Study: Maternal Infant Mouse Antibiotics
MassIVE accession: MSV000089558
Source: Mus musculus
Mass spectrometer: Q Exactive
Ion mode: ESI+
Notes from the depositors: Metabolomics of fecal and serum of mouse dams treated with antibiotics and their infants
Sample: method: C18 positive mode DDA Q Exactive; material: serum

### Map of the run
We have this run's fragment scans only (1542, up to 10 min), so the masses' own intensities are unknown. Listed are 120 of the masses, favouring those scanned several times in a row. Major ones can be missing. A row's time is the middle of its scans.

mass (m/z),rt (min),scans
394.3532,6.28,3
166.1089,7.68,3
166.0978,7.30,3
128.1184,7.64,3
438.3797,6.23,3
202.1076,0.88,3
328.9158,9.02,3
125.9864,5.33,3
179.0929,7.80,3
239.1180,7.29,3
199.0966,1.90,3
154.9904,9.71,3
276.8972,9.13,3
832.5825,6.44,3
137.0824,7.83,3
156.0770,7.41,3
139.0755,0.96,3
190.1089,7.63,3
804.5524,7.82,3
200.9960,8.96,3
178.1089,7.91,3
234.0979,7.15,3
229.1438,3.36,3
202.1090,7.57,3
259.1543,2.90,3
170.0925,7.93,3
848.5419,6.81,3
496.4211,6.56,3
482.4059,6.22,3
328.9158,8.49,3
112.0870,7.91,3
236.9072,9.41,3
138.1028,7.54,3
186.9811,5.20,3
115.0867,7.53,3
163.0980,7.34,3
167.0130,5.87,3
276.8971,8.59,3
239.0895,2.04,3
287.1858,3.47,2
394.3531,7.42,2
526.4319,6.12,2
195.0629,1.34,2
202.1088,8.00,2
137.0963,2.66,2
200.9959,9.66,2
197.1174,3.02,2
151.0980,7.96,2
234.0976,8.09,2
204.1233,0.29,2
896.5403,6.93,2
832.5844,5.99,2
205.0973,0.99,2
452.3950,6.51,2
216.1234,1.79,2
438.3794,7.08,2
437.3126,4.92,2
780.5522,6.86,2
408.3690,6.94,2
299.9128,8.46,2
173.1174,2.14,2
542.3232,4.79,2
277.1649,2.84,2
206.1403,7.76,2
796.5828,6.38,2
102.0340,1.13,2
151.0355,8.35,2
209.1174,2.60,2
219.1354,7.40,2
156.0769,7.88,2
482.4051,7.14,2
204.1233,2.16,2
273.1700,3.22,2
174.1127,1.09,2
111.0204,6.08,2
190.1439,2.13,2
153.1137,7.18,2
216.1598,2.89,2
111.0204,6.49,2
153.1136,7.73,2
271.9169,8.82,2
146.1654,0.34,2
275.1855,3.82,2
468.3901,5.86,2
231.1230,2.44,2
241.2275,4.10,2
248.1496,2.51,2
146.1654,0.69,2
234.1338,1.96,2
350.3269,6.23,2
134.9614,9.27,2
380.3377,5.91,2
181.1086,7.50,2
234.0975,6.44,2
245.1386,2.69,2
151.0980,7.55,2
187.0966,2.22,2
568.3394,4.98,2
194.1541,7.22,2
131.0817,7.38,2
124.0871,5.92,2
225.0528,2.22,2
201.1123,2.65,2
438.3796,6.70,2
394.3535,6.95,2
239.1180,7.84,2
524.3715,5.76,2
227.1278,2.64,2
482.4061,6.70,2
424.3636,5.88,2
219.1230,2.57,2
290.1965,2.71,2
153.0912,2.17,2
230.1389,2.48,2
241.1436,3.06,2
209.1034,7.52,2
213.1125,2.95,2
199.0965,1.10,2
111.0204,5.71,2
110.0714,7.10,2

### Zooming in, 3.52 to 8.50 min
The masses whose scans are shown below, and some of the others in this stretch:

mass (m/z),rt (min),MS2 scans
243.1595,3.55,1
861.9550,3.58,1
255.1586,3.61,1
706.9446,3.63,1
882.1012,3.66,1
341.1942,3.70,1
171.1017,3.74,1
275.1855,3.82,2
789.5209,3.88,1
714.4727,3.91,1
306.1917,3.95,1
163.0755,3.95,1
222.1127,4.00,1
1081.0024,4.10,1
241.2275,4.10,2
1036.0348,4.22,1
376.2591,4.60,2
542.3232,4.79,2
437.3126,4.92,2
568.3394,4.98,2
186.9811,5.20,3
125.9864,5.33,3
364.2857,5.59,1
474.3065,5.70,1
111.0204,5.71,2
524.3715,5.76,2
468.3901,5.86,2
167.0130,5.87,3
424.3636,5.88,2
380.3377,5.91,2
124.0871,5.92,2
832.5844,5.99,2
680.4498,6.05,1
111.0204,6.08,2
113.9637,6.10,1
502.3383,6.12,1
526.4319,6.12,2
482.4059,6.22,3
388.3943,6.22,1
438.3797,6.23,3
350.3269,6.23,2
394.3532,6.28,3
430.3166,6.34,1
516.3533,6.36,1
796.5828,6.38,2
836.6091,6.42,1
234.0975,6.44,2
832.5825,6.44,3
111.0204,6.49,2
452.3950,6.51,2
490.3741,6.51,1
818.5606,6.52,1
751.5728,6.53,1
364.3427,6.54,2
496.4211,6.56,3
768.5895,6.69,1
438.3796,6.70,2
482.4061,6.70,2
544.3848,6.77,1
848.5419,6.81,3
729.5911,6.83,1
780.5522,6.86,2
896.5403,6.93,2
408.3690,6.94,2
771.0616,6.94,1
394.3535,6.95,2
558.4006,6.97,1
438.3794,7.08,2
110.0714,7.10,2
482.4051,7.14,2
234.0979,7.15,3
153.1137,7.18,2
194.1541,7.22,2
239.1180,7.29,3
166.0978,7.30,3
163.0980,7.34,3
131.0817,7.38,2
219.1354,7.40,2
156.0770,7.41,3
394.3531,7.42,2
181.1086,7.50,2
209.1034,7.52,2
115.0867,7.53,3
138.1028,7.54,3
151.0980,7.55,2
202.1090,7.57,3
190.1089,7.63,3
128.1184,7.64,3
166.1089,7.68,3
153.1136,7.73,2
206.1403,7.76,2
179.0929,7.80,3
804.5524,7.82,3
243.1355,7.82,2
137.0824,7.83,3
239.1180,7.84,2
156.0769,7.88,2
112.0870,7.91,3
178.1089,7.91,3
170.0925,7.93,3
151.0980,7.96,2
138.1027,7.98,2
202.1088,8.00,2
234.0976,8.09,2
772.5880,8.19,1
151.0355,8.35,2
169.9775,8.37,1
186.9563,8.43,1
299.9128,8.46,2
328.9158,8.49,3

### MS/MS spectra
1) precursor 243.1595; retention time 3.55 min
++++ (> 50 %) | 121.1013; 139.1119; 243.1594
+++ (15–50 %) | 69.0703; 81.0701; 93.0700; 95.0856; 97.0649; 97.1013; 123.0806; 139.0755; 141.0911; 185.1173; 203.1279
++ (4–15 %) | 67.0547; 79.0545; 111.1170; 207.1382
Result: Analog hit: 10-Methoxy-10-oxodecanoic acid | COC(=O)CCCCCCCCC(=O)O | [M+H]+ | delta +26.0157 | +C2H2. (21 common, 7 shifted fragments) Formula C13H22O4, [M+H]+. Reads as C2H2 more (two carbons and a double bond). The formula is firmer than the structure.
Assigned peaks: 243.1594: C13H23O4+ precursor; 203.1279: C10H19O4+ loss of C3H4; 185.1173: C10H17O3+ loss of C3H6O; 141.0911: C8H13O2+; 139.1119: C9H15O+; 123.0806: C8H11O+; 121.1013: C9H13+; 111.1170: C8H15+; 97.1013: C7H13+; 97.0649: C6H9O+; 95.0856: C7H11+; 93.0700: C7H9+; 81.0701: C6H9+; 79.0545: C6H7+; 69.0703: C5H9+; 67.0547: C5H7+

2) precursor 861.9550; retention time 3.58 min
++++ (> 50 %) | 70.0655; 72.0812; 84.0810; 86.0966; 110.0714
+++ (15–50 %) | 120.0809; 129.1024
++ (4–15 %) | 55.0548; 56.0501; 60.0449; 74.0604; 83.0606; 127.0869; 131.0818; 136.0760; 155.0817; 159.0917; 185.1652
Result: Fragments with one fitting formula: 159.0917 C10H11N2+, 155.0817 C7H11N2O2+, 136.0760 C8H10NO+, 131.0818 C5H11N2O2+, 129.1024 C6H13N2O+, 120.0809 C8H10N+, 110.0714 C5H8N3+, 86.0966 C5H12N+, 84.0810 C5H10N+, 83.0606 C4H7N2+, 74.0604 C3H8NO+, 72.0812 C4H10N+, 70.0655 C4H8N+, 60.0449 C2H6NO+, 55.0548 C4H7+. Possible markers: 120.0809 (phenylalanine immonium), 110.0714 (histidine immonium), 86.0966 (leucine or isoleucine immonium).

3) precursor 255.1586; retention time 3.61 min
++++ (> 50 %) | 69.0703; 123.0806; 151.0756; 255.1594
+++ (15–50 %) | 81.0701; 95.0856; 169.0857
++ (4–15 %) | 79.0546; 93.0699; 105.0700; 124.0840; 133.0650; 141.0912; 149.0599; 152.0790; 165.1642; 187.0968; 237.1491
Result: The ion is C14H23O4+.
Assigned peaks: 255.1594: C14H23O4+ precursor; 237.1491: C14H21O3+ loss of H2O; 187.0968: C9H15O4+ loss of C5H8; 169.0857: C9H13O3+ loss of C5H10O; 165.1642: C12H21+ loss of C2H2O4; 151.0756: C9H11O2+; 141.0912: C8H13O2+; 133.0650: C9H9O+; 123.0806: C8H11O+; 105.0700: C8H9+; 95.0856: C7H11+; 93.0699: C7H9+; 81.0701: C6H9+; 79.0546: C6H7+; 69.0703: C5H9+

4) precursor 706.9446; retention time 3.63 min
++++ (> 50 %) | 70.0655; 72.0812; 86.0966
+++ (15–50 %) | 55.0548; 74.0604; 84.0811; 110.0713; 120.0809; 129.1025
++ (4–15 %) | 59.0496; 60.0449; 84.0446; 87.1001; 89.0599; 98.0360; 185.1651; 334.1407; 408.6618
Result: Fragments with one fitting formula: 129.1025 C6H13N2O+, 120.0809 C8H10N+, 110.0713 C5H8N3+, 89.0599 C4H9O2+, 86.0966 C5H12N+, 84.0811 C5H10N+, 84.0446 C4H6NO+, 74.0604 C3H8NO+, 72.0812 C4H10N+, 70.0655 C4H8N+, 60.0449 C2H6NO+, 59.0496 C3H7O+, 55.0548 C4H7+. Possible markers: 120.0809 (phenylalanine immonium), 110.0713 (histidine immonium), 86.0966 (leucine or isoleucine immonium).

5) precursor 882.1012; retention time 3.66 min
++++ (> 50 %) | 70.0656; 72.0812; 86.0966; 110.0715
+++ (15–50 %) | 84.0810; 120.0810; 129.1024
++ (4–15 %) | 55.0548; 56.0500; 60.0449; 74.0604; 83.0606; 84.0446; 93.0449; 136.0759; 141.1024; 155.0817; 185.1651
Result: Fragments with one fitting formula: 155.0817 C7H11N2O2+, 141.1024 C7H13N2O+, 136.0759 C8H10NO+, 129.1024 C6H13N2O+, 120.0810 C8H10N+, 110.0715 C5H8N3+, 93.0449 C5H5N2+, 86.0966 C5H12N+, 84.0810 C5H10N+, 84.0446 C4H6NO+, 83.0606 C4H7N2+, 74.0604 C3H8NO+, 72.0812 C4H10N+, 70.0656 C4H8N+, 60.0449 C2H6NO+, 56.0500 C3H6N+. Possible markers: 120.0810 (phenylalanine immonium), 110.0715 (histidine immonium), 86.0966 (leucine or isoleucine immonium).

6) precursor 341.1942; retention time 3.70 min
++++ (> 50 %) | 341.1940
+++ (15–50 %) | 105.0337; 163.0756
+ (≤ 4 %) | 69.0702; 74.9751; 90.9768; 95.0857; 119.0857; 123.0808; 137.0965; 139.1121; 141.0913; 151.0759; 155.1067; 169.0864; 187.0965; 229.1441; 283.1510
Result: Likely formula C16H30O6 ([M+Na]+, ion C16H30NaO6+). Likely class: Fatty Acyls. Another ion of the same compound would help confirm this.
Assigned peaks: 341.1940: C16H30NaO6+ precursor; 187.0965: C9H15O4+; 169.0864: C9H13O3+; 163.0756: C10H11O2+; 151.0759: C9H11O2+; 137.0965: C9H13O+; 123.0808: C8H11O+; 119.0857: C9H11+; 105.0337: C7H5O+; 95.0857: C7H11+

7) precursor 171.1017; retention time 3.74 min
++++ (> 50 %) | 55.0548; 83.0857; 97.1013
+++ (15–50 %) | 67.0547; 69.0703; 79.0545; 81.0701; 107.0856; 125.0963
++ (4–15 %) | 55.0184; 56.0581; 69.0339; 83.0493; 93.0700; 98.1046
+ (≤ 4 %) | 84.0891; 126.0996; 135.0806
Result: The ion is C9H15O3+. Likely class: Lactones.
Assigned peaks: 125.0963: C8H13O+ loss of CH2O2; 107.0856: C8H11+ loss of CH2O2 + H2O; 97.1013: C7H13+ loss of C2H2O3; 93.0700: C7H9+ loss of C2H6O3; 83.0857: C6H11+ loss of C3H4O3; 83.0493: C5H7O+ loss of C4H8O2; 81.0701: C6H9+ loss of C3H6O3; 79.0545: C6H7+ loss of C3H8O3; 69.0703: C5H9+; 69.0339: C4H5O+; 67.0547: C5H7+; 55.0548: C4H7+; 55.0184: C3H3O+

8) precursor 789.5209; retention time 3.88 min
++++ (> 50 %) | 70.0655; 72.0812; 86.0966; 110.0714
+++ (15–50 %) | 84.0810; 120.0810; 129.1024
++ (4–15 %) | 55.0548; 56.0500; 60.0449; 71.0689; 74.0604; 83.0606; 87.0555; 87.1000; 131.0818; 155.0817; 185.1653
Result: Fragments with one fitting formula: 155.0817 C7H11N2O2+, 129.1024 C6H13N2O+, 120.0810 C8H10N+, 110.0714 C5H8N3+, 86.0966 C5H12N+, 84.0810 C5H10N+, 74.0604 C3H8NO+, 72.0812 C4H10N+, 70.0655 C4H8N+, 60.0449 C2H6NO+, 56.0500 C3H6N+. Possible markers: 120.0810 (phenylalanine immonium), 110.0714 (histidine immonium), 86.0966 (leucine or isoleucine immonium).

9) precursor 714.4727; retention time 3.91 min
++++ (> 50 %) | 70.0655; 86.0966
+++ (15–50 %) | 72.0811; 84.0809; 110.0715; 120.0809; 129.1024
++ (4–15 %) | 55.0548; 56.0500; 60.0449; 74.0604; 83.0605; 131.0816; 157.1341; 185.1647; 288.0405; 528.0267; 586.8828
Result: Fragments with one fitting formula: 157.1341 C8H17N2O+, 131.0816 C5H11N2O2+, 129.1024 C6H13N2O+, 120.0809 C8H10N+, 110.0715 C5H8N3+, 86.0966 C5H12N+, 84.0809 C5H10N+, 83.0605 C4H7N2+, 74.0604 C3H8NO+, 72.0811 C4H10N+, 70.0655 C4H8N+, 60.0449 C2H6NO+, 56.0500 C3H6N+. Possible markers: 120.0809 (phenylalanine immonium), 110.0715 (histidine immonium), 86.0966 (leucine or isoleucine immonium).

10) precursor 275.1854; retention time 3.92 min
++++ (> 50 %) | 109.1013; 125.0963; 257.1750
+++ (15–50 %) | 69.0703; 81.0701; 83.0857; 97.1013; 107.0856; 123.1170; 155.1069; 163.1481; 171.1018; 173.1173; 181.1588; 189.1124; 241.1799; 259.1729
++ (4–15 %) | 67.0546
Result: Likely formula C14H26O5 ([M+H]+, ion C14H27O5+).
Candidates for C14H26O5 [M+H]+, with the chance of each: neopentyl glycol azelate, CC(C)(CO)COC(=O)CCCCCCCC(=O)O (0.32); none of these (0.68)
Assigned peaks: 257.1750: C14H25O4+ loss of H2O; 189.1124: C9H17O4+ loss of C5H10O; 181.1588: C12H21O+ loss of C2H6O4; 173.1173: C9H17O3+; 171.1018: C9H15O3+; 163.1481: C12H19+; 155.1069: C9H15O2+; 125.0963: C8H13O+; 123.1170: C9H15+; 109.1013: C8H13+; 107.0856: C8H11+; 97.1013: C7H13+; 83.0857: C6H11+; 81.0701: C6H9+; 69.0703: C5H9+; 67.0546: C5H7+

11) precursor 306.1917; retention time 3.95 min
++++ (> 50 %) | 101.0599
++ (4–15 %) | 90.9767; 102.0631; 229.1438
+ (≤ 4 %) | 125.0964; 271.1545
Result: Likely formula C14H24O6 ([M+NH4]+, ion C14H28NO6+).
Assigned peaks: 229.1438: C12H21O4+ loss of C2H7NO2; 101.0599: C5H9O2+

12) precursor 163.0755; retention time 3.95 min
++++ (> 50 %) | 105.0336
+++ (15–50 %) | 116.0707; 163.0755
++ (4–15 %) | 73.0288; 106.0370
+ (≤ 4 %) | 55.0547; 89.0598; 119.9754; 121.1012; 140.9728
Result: The ion is C10H11O2+.
Candidates for C10H10O2 [M+H]+, with the chance of each: Benzoylacetone, CC(=O)CC(=O)c1ccccc1 (0.30); Allyl benzoate, C=CCOC(=O)c1ccccc1 (0.10); none of these (0.60)
Assigned peaks: 163.0755: C10H11O2+ precursor; 105.0336: C7H5O+ loss of C3H6O; 73.0288: C3H5O2+ loss of C7H6

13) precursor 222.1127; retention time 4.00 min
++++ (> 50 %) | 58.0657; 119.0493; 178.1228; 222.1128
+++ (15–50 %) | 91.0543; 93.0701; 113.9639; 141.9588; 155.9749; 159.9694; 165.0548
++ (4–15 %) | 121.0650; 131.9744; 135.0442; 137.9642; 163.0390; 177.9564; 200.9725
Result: The ion is C12H16NO3+.
Assigned peaks: 222.1128: C12H16NO3+ precursor; 178.1228: C11H16NO+ loss of CO2; 165.0548: C9H9O3+ loss of C3H7N; 163.0390: C9H7O3+ loss of C3H9N; 135.0442: C8H7O2+ loss of C4H9NO; 121.0650: C8H9O+; 119.0493: C8H7O+; 93.0701: C7H9+; 91.0543: C7H7+; 58.0657: C3H8N+

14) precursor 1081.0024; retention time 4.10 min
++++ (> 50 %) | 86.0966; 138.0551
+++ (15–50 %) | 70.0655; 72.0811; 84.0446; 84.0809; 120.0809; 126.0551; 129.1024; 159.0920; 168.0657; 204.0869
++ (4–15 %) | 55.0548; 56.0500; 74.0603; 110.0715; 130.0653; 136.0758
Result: Fragments with one fitting formula: 168.0657 C8H10NO3+, 159.0920 C10H11N2+, 138.0551 C7H8NO2+, 136.0758 C8H10NO+, 130.0653 C9H8N+, 129.1024 C6H13N2O+, 126.0551 C6H8NO2+, 120.0809 C8H10N+, 110.0715 C5H8N3+, 86.0966 C5H12N+, 84.0809 C5H10N+, 84.0446 C4H6NO+, 74.0603 C3H8NO+, 72.0811 C4H10N+, 70.0655 C4H8N+, 56.0500 C3H6N+. Possible markers: 159.0920 (tryptophan immonium), 120.0809 (phenylalanine immonium), 86.0966 (leucine or isoleucine immonium).

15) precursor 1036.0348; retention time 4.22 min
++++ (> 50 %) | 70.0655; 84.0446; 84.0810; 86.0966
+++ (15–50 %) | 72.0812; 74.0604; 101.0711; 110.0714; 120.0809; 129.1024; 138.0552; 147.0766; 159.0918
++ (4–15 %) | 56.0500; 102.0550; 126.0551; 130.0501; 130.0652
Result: Fragments with one fitting formula: 159.0918 C10H11N2+, 147.0766 C5H11N2O3+, 138.0552 C7H8NO2+, 130.0652 C9H8N+, 130.0501 C5H8NO3+, 129.1024 C6H13N2O+, 126.0551 C6H8NO2+, 120.0809 C8H10N+, 110.0714 C5H8N3+, 102.0550 C4H8NO2+, 101.0711 C4H9N2O+, 86.0966 C5H12N+, 84.0810 C5H10N+, 84.0446 C4H6NO+, 74.0604 C3H8NO+, 72.0812 C4H10N+, 70.0655 C4H8N+, 56.0500 C3H6N+. Possible markers: 159.0918 (tryptophan immonium), 120.0809 (phenylalanine immonium), 110.0714 (histidine immonium).

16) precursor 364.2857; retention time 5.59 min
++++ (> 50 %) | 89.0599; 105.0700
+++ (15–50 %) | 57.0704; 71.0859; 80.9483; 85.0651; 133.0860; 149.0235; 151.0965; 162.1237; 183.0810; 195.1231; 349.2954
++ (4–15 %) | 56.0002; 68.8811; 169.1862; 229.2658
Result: Fragments with one fitting formula: 162.1237 C6H16N3O2+, 151.0965 C6H15O4+, 133.0860 C6H13O3+, 105.0700 C8H9+, 89.0599 C4H9O2+, 85.0651 C5H9O+, 71.0859 C5H11+, 57.0704 C4H9+. Possible markers: 133.0860 (polyethylene glycol unit), 89.0599 (polyethylene glycol unit).

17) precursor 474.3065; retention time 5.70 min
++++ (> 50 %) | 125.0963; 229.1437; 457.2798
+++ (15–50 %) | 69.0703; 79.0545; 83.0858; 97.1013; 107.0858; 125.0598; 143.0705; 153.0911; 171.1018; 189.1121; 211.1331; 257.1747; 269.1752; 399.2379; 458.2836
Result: The ion is C24H44NO8+.
Assigned peaks: 457.2798: C24H41O8+ loss of NH3; 399.2379: C21H35O7+ loss of C3H9NO; 269.1752: C15H25O4+; 257.1747: C14H25O4+; 229.1437: C12H21O4+; 211.1331: C12H19O3+; 189.1121: C9H17O4+; 171.1018: C9H15O3+; 153.0911: C9H13O2+; 143.0705: C7H11O3+; 125.0963: C8H13O+; 125.0598: C7H9O2+; 107.0858: C8H11+; 97.1013: C7H13+; 83.0858: C6H11+; 79.0545: C6H7+; 69.0703: C5H9+

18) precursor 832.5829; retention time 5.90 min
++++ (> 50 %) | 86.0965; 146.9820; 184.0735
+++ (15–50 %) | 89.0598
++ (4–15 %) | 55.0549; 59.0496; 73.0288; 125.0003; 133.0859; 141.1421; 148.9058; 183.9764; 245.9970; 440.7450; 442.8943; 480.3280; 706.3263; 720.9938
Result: Likely formula C48H82NO8P ([M+H]+, ion C48H83NO8P+). Likely class: Glycerophospholipids. A better scan would help confirm this.
Assigned peaks: 184.0735: C5H15NO4P+; 125.0003: C2H6O4P+; 86.0965: C5H12N+; 73.0288: C3H5O2+; 59.0496: C3H7O+; 55.0549: C4H7+

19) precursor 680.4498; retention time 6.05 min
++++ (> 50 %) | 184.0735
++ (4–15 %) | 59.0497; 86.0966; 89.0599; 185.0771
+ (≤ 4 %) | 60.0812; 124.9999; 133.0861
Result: [M]+ of PC 26:1;O2, C34H67NO10P.
Assigned peaks: 184.0735: C5H15NO4P+; 86.0966: C5H12N+; 59.0497: C3H7O+

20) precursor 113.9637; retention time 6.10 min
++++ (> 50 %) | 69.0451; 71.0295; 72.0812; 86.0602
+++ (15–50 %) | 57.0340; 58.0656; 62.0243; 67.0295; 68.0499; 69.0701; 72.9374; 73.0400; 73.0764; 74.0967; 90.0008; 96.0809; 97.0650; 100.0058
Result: Not annotated.

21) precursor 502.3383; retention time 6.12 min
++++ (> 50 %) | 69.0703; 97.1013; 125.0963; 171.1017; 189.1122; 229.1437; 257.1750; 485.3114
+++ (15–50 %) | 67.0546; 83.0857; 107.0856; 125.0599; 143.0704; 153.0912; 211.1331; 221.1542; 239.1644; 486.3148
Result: Likely formula C26H44O8 ([M+NH4]+, ion C26H48NO8+).
Assigned peaks: 485.3114: C26H45O8+ loss of NH3; 257.1750: C14H25O4+; 239.1644: C14H23O3+; 229.1437: C12H21O4+; 221.1542: C14H21O2+; 211.1331: C12H19O3+; 189.1122: C9H17O4+; 171.1017: C9H15O3+; 153.0912: C9H13O2+; 143.0704: C7H11O3+; 125.0963: C8H13O+; 125.0599: C7H9O2+; 107.0856: C8H11+; 97.1013: C7H13+; 83.0857: C6H11+; 69.0703: C5H9+; 67.0546: C5H7+

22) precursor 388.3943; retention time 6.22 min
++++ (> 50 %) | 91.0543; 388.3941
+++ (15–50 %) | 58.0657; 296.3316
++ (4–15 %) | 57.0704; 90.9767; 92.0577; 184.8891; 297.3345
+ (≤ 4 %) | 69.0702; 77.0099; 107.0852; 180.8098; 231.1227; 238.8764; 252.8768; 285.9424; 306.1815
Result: Tentative formulas, best first: C27H50N+, score 0.74. If C27H50N+: peaks explained: 296.3316 C20H42N+, 107.0852 C8H11+, 91.0543 C7H7+, 69.0702 C5H9+, 58.0657 C3H8N+, 57.0704 C4H9+.

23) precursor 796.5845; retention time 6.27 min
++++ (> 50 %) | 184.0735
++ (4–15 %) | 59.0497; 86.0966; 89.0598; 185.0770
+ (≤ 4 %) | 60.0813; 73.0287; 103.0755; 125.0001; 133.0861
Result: The ion is best explained as C45H83NO8P+.
Assigned peaks: 184.0735: C5H15NO4P+; 86.0966: C5H12N+; 59.0497: C3H7O+

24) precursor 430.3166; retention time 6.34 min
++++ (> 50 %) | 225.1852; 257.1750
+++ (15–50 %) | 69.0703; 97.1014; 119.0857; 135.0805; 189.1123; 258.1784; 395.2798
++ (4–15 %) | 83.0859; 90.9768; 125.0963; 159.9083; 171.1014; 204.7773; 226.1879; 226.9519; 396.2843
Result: Likely formula C23H40O6 ([M+NH4]+, ion C23H44NO6+).
Assigned peaks: 395.2798: C23H39O5+ loss of H2O + NH3; 257.1750: C14H25O4+; 225.1852: C14H25O2+; 189.1123: C9H17O4+; 171.1014: C9H15O3+; 135.0805: C9H11O+; 125.0963: C8H13O+; 119.0857: C9H11+; 97.1014: C7H13+; 83.0859: C6H11+; 69.0703: C5H9+

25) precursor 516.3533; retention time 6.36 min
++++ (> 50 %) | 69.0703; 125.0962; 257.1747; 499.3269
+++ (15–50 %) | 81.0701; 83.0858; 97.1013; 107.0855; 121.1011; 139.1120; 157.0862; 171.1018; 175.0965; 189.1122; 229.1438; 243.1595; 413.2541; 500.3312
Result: Tentative composition C27H50NO8+.
Assigned peaks: 499.3269: C27H47O8+ loss of NH3; 413.2541: C22H37O7+; 257.1747: C14H25O4+; 243.1595: C13H23O4+; 229.1438: C12H21O4+; 189.1122: C9H17O4+; 175.0965: C8H15O4+; 171.1018: C9H15O3+; 157.0862: C8H13O3+; 139.1120: C9H15O+; 125.0962: C8H13O+; 121.1011: C9H13+; 107.0855: C8H11+; 97.1013: C7H13+; 83.0858: C6H11+; 81.0701: C6H9+; 69.0703: C5H9+

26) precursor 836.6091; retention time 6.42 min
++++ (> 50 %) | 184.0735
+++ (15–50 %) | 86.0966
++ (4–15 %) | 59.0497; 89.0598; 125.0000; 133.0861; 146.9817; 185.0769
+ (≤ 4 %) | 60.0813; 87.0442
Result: A weak lead: PC 40:6, C48H84NO8P, [M+H]+. The selected precursor is its M+2 isotope peak.

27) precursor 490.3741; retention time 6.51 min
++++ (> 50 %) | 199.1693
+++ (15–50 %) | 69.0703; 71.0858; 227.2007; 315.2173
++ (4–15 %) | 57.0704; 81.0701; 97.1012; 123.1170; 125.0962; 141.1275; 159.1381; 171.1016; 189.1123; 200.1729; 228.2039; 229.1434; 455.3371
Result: Likely formula C26H48O7 ([M+NH4]+, ion C26H52NO7+). Likely class: Fatty Acyls.
Assigned peaks: 455.3371: C26H47O6+ loss of H2O + NH3; 315.2173: C17H31O5+; 229.1434: C12H21O4+; 227.2007: C14H27O2+; 199.1693: C12H23O2+; 189.1123: C9H17O4+; 171.1016: C9H15O3+; 159.1381: C9H19O2+; 141.1275: C9H17O+; 125.0962: C8H13O+; 123.1170: C9H15+; 97.1012: C7H13+; 81.0701: C6H9+; 71.0858: C5H11+; 69.0703: C5H9+; 57.0704: C4H9+

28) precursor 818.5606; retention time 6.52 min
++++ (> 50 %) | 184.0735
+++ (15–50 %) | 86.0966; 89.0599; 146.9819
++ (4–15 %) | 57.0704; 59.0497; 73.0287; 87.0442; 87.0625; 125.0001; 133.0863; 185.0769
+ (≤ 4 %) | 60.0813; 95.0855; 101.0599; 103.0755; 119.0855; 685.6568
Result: Fragments with one fitting formula: 133.0863 C6H13O3+, 89.0599 C4H9O2+, 87.0442 C4H7O2+, 86.0966 C5H12N+, 73.0287 C3H5O2+, 59.0497 C3H7O+. Possible markers: 89.0599 (polyethylene glycol unit).

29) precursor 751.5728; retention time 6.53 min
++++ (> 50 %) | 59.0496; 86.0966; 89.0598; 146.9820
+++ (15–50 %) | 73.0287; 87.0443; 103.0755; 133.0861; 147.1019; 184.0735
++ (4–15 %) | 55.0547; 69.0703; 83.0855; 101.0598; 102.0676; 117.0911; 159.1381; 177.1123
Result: Likely formula C41H81N2O6P ([M+Na]+, ion C41H81N2NaO6P+).
Assigned peaks: 159.1381: C9H19O2+; 147.1019: C7H15O3+; 146.9820: C2H5NaO4P+; 117.0911: C6H13O2+; 103.0755: C5H11O2+; 101.0598: C5H9O2+; 87.0443: C4H7O2+; 86.0966: C5H12N+; 83.0855: C6H11+; 73.0287: C3H5O2+; 69.0703: C5H9+; 59.0496: C3H7O+; 55.0547: C4H7+

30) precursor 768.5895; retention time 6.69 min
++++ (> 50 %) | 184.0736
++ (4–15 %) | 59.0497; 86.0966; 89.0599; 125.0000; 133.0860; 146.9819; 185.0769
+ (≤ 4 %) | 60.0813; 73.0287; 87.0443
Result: The ion is C44H83NO7P+. Likely class: Glycerophospholipids.
Assigned peaks: 184.0736: C5H15NO4P+; 125.0000: C2H6O4P+; 86.0966: C5H12N+; 59.0497: C3H7O+

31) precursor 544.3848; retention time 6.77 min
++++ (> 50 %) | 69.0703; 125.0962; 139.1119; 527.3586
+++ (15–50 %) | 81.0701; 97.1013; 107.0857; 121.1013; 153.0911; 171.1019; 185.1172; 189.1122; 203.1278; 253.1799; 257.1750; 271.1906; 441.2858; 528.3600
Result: Likely formula C29H50O8 ([M+NH4]+, ion C29H54NO8+).
Assigned peaks: 527.3586: C29H51O8+ loss of NH3; 441.2858: C24H41O7+; 271.1906: C15H27O4+; 257.1750: C14H25O4+; 253.1799: C15H25O3+; 203.1278: C10H19O4+; 189.1122: C9H17O4+; 185.1172: C10H17O3+; 171.1019: C9H15O3+; 153.0911: C9H13O2+; 139.1119: C9H15O+; 125.0962: C8H13O+; 121.1013: C9H13+; 107.0857: C8H11+; 97.1013: C7H13+; 81.0701: C6H9+; 69.0703: C5H9+

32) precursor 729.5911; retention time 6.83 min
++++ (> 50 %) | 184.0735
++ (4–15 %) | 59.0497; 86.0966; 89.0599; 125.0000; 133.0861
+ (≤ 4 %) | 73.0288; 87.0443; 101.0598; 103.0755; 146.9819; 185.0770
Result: [M+H]+ of SM 36:2;O2, C41H81N2O6P.
Assigned peaks: 184.0735: C5H15NO4P+; 125.0000: C2H6O4P+; 86.0966: C5H12N+; 59.0497: C3H7O+

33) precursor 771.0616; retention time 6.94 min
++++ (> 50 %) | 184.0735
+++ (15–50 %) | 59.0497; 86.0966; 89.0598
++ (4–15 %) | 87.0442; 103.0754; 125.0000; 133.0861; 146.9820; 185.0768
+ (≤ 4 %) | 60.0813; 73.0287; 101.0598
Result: Fragments with one fitting formula: 133.0861 C6H13O3+, 89.0598 C4H9O2+, 86.0966 C5H12N+, 59.0497 C3H7O+. Possible markers: 89.0598 (polyethylene glycol unit).

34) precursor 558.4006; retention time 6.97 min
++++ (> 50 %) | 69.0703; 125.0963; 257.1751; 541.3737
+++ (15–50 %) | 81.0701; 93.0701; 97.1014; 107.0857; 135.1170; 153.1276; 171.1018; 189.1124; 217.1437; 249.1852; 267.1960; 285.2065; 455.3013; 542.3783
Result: Likely formula C30H52O8 ([M+NH4]+, ion C30H56NO8+).
Assigned peaks: 541.3737: C30H53O8+ loss of NH3; 455.3013: C25H43O7+; 285.2065: C16H29O4+; 267.1960: C16H27O3+; 257.1751: C14H25O4+; 249.1852: C16H25O2+; 217.1437: C11H21O4+; 189.1124: C9H17O4+; 171.1018: C9H15O3+; 153.1276: C10H17O+; 135.1170: C10H15+; 125.0963: C8H13O+; 107.0857: C8H11+; 97.1014: C7H13+; 93.0701: C7H9+; 81.0701: C6H9+; 69.0703: C5H9+

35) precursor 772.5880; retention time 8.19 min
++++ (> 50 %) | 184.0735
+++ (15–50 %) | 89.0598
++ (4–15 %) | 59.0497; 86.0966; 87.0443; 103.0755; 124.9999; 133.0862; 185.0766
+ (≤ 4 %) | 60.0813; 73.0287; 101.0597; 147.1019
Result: The ion is C43H83NO8P+. Likely class: Glycerophospholipids.
Assigned peaks: 184.0735: C5H15NO4P+; 124.9999: C2H6O4P+; 103.0755: C5H11O2+; 87.0443: C4H7O2+; 86.0966: C5H12N+; 59.0497: C3H7O+

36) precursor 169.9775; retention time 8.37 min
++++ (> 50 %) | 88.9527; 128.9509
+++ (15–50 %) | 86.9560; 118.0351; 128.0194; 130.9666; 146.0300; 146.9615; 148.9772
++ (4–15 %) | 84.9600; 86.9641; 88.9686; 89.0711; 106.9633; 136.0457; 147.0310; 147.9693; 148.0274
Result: Likely iron adduct ion: FeC4H6N2O2+.

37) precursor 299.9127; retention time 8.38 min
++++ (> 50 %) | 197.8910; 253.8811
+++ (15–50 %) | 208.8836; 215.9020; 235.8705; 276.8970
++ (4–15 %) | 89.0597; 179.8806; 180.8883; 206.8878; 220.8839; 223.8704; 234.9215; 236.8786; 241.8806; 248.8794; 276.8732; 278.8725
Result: Likely inorganic or metal-containing ion.

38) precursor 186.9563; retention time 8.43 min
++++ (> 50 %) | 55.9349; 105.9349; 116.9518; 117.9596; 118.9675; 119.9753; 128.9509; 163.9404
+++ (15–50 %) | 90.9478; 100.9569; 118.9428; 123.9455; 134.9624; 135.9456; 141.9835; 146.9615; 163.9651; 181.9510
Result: Likely inorganic or metal-containing ion.

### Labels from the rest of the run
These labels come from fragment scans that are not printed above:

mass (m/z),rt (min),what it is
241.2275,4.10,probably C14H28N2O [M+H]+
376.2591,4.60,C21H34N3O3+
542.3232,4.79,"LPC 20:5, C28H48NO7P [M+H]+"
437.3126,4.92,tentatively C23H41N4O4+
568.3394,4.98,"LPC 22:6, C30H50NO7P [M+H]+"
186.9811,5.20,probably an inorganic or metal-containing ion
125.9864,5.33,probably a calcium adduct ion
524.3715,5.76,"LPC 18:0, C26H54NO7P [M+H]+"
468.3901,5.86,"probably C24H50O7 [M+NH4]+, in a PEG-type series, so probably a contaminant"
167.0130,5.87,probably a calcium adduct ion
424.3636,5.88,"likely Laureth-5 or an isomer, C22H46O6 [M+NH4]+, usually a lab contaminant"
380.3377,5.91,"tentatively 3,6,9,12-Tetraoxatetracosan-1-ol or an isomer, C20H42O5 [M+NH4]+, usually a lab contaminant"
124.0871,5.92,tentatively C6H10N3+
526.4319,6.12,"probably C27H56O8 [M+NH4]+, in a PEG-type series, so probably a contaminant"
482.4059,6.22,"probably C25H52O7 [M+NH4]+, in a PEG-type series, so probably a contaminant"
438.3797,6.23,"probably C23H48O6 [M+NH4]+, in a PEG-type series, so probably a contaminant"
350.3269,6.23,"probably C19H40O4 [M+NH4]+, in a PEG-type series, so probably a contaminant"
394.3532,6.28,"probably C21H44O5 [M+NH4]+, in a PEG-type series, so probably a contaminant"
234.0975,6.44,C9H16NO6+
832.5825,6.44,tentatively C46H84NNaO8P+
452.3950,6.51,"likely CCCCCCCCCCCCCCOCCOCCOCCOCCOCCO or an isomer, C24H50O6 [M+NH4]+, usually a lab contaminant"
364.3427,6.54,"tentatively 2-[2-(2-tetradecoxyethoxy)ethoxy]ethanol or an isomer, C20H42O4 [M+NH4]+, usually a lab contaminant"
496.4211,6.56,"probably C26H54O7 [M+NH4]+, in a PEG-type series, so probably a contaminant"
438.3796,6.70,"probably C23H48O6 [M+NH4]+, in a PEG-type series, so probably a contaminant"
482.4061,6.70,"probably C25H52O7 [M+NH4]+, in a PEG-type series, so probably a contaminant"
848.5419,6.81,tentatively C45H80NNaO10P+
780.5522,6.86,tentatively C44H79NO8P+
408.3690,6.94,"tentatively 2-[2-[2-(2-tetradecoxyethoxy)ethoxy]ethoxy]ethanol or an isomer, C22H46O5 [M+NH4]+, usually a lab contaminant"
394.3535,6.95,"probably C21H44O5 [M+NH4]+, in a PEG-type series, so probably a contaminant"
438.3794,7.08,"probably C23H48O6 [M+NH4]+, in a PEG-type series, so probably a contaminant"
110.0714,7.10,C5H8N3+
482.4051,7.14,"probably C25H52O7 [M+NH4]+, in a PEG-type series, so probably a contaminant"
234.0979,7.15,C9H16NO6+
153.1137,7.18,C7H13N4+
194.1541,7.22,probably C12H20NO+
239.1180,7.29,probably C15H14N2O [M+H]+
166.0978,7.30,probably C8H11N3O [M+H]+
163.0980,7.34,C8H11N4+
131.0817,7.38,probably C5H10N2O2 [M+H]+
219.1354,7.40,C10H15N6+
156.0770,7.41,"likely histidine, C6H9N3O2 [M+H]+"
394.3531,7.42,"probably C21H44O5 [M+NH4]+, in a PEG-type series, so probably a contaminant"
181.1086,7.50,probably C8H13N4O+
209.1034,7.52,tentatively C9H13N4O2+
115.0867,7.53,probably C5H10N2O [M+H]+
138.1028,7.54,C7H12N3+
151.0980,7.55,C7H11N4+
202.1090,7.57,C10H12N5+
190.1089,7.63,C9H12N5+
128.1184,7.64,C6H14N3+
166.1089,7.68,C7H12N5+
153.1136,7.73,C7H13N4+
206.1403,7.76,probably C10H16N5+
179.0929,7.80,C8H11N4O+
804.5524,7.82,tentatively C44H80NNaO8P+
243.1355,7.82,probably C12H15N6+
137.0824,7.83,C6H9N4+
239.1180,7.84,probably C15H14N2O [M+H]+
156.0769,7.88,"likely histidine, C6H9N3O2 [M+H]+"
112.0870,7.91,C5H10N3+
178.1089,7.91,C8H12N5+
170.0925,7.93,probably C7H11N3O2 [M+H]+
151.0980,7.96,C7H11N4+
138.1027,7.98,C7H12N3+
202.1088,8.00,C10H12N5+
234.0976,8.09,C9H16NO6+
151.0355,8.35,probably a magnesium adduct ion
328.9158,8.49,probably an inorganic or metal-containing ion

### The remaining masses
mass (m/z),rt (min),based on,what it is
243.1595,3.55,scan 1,probably C13H22O4 [M+H]+
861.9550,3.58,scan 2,unlabelled
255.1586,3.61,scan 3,C14H23O4+
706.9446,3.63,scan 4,unlabelled
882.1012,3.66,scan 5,unlabelled
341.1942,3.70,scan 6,probably C16H30O6 [M+Na]+
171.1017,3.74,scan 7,C9H15O3+
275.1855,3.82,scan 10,probably C14H26O5 [M+H]+
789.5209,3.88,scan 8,unlabelled
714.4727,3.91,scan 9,unlabelled
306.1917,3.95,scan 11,probably C14H24O6 [M+NH4]+
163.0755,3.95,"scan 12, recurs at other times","C10H11O2+ (perhaps background, or a peak's tail)"
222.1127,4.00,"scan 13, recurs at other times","C12H16NO3+ (perhaps background, or a peak's tail)"
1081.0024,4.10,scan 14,unlabelled
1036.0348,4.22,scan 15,unlabelled
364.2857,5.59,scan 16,unlabelled
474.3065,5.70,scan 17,C24H44NO8+
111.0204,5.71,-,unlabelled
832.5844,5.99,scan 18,probably C48H82NO8P [M+H]+
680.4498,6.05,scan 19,"PC 26:1;O2, C34H67NO10P [M]+"
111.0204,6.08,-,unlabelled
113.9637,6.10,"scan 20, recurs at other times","unlabelled (perhaps background, or a peak's tail)"
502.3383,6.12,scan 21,probably C26H44O8 [M+NH4]+
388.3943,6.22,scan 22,unlabelled
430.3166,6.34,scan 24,probably C23H40O6 [M+NH4]+
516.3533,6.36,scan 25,tentatively C27H50NO8+
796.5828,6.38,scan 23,C45H83NO8P+
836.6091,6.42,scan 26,perhaps an isotope peak of C48H85NO8P+
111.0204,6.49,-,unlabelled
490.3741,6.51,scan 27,probably C26H48O7 [M+NH4]+
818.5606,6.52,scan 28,unlabelled
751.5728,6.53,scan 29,probably C41H81N2O6P [M+Na]+
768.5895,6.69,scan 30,C44H83NO7P+
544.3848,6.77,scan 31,probably C29H50O8 [M+NH4]+
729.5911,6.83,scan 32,"SM 36:2;O2, C41H81N2O6P [M+H]+"
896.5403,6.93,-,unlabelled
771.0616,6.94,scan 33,unlabelled
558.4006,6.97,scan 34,probably C30H52O8 [M+NH4]+
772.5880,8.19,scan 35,C43H83NO8P+
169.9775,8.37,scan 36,probably an iron adduct ion
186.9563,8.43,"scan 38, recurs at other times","probably an inorganic or metal-containing ion (perhaps background, or a peak's tail)"
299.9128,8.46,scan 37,probably an inorganic or metal-containing ion